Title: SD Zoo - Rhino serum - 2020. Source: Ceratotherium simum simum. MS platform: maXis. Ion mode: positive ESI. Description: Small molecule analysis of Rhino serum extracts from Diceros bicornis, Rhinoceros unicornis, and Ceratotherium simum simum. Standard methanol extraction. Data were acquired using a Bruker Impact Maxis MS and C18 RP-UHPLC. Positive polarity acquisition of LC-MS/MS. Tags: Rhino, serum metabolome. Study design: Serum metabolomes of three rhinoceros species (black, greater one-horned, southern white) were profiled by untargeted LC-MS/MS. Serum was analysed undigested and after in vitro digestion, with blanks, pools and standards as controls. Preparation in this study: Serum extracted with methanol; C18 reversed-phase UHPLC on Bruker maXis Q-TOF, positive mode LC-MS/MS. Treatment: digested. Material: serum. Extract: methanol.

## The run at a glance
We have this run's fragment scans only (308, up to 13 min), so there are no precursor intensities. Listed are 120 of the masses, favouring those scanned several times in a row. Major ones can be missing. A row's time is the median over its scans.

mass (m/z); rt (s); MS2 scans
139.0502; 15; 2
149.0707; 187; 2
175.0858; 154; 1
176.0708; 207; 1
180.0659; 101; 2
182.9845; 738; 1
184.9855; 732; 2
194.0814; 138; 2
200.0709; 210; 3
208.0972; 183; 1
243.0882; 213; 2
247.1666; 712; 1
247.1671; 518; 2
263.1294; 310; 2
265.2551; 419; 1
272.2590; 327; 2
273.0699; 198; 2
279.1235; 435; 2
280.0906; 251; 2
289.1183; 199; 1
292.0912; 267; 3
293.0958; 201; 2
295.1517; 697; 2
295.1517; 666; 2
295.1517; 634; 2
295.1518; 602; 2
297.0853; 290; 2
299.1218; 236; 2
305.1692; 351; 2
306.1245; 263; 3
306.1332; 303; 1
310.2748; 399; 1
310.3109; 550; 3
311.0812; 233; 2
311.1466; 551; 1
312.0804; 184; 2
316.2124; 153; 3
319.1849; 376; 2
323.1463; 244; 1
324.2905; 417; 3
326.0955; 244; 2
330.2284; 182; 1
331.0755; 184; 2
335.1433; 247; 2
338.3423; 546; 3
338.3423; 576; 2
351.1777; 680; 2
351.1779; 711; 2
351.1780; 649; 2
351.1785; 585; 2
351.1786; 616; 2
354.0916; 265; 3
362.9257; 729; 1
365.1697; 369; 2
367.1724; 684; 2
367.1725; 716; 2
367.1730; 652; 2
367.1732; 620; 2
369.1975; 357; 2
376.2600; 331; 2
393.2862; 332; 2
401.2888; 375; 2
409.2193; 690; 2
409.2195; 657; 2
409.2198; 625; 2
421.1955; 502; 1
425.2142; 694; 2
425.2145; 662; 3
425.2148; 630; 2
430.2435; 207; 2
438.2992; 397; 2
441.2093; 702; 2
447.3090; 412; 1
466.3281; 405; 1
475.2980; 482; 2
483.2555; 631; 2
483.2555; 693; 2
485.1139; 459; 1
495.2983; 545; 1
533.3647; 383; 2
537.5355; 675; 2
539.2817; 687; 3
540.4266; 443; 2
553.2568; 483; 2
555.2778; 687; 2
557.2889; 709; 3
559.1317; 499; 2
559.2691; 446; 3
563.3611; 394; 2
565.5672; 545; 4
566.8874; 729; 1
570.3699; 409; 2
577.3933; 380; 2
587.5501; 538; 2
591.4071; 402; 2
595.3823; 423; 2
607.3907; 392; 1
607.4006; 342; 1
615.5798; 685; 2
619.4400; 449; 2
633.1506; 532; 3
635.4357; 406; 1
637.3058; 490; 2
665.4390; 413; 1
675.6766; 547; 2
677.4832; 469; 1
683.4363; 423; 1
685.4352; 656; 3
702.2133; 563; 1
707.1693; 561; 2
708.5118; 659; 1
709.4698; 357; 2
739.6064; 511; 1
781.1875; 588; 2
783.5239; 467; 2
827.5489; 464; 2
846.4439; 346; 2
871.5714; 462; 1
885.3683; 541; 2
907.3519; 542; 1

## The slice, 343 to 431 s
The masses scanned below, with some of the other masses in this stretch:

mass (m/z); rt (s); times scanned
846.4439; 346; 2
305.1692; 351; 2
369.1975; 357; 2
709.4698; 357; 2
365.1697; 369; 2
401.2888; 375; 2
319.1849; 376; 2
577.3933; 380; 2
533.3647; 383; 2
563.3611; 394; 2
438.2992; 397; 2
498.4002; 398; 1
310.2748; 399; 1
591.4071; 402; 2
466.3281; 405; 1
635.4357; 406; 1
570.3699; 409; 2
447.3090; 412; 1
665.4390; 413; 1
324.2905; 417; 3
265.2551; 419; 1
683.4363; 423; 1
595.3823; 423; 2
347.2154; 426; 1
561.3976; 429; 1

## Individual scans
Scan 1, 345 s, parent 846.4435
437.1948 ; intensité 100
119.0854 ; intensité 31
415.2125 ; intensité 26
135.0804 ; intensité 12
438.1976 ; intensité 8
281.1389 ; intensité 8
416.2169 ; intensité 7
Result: Small ions: 135.0804 C9H11O+, 119.0854 C9H11+. No formula scored well. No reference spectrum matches.

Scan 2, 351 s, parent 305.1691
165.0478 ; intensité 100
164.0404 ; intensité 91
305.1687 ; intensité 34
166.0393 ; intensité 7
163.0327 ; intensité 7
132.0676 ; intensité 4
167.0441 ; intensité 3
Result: Formula candidates: C17H25N2OS+, score 0.66. Top candidate: [M+H]+ of C17H24N2OS. If C17H25N2OS+: fragment formulas: 165.0478 C8H9N2S+, 163.0327 C8H7N2S+. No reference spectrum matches.

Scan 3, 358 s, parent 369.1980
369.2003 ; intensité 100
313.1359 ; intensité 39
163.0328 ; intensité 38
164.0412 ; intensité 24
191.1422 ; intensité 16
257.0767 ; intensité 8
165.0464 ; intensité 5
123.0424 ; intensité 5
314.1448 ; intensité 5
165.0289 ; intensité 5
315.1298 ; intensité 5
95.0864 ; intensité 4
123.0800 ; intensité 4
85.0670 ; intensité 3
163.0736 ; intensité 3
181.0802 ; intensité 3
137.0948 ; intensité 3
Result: Ion C22H29N2OS+, likely [M+H]+ of C22H28N2OS; structure open. (p = 0.70).
Peak formulas, by exact mass: 369.2003 = precursor; 314.1448 = C18H22N2OS+•; 313.1359 = C18H21N2OS+ loss of C4H8; 191.1422 = C13H19O+; 181.0802 = C9H13N2S+; 163.0328 = C8H7N2S+; 123.0800 = C8H11O+; 95.0864 = C7H11+

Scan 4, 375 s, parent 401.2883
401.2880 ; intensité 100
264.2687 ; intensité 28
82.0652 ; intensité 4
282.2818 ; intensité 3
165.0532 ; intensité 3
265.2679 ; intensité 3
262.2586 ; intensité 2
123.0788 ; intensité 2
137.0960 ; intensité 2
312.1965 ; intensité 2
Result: Small ions: 137.0960 C9H13O+, 82.0652 C5H8N+. No formula scored well. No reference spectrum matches.

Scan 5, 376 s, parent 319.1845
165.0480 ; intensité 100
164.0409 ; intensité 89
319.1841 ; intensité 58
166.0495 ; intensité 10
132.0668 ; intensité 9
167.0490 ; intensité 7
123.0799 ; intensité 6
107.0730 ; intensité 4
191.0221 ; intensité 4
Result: Formula candidates: C18H27N2OS+, score 0.85. Top candidate: [M+H]+ of C18H26N2OS. If C18H27N2OS+: fragments: 167.0490 C12H7O+, 165.0480 C8H9N2S+, 123.0799 C8H11O+. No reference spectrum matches.

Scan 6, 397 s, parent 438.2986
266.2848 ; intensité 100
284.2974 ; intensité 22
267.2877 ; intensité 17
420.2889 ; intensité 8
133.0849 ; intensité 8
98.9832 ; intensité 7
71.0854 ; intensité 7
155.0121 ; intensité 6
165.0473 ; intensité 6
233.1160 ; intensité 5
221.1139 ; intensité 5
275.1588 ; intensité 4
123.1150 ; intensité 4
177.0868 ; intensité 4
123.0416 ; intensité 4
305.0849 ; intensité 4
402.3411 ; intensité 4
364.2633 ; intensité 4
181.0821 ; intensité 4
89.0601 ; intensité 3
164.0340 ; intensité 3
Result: Small ions: 71.0854 C5H11+. No formula scored well. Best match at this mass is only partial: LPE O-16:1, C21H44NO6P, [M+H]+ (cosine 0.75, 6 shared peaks).

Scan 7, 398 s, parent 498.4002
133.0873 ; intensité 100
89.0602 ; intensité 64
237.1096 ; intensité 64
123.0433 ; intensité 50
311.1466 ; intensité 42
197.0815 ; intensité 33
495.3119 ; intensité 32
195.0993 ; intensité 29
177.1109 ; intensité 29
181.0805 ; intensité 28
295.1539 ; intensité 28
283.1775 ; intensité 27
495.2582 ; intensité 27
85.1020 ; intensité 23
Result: Ion formula probably C25H56NO8+. The call may need more than this one scan.

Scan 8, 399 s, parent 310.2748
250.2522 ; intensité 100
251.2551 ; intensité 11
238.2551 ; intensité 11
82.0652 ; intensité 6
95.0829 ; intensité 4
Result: Neutral losses: C2H4O2 to 250.2522. Formula candidates: C19H36NO2+, score 0.82. If C19H36NO2+: assigned product ions: 250.2522 C17H32N+, 82.0652 C5H8N+. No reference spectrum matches.

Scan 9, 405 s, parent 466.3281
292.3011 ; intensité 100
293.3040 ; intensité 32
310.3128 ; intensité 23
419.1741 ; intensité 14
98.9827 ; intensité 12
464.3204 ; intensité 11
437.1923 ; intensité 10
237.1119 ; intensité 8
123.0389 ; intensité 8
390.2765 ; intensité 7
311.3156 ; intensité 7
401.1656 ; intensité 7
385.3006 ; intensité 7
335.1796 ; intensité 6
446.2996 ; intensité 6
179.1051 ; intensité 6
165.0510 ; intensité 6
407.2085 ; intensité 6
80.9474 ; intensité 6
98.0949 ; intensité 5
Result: Ion formula probably C23H49NO6P+. This scan alone may not settle the call.

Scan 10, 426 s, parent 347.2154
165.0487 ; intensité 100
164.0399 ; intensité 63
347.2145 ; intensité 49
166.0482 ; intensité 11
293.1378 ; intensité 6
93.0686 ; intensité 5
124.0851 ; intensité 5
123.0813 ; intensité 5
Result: Formula candidates: C20H31N2OS+, score 0.17. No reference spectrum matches.

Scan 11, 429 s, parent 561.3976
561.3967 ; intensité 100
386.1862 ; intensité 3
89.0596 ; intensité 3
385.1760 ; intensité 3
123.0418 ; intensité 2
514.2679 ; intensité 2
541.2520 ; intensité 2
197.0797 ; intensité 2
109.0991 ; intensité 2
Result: Ion formula probably C28H58NaO9+.

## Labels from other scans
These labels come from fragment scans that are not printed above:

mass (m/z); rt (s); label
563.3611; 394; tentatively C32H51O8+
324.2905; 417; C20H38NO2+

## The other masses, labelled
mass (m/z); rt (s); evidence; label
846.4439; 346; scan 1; unknown
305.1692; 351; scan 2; unknown
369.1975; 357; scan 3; probably C22H28N2OS [M+H]+
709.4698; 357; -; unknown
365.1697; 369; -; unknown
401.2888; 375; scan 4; unknown
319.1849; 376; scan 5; unknown
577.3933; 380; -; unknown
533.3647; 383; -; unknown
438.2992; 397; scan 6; unknown
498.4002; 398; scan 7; tentatively C25H56NO8+
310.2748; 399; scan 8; unknown
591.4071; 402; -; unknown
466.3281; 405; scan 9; tentatively C23H49NO6P+
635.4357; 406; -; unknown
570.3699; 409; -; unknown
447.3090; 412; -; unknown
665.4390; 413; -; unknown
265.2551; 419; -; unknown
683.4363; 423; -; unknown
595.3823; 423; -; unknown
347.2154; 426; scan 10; unknown
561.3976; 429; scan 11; tentatively C28H58NaO9+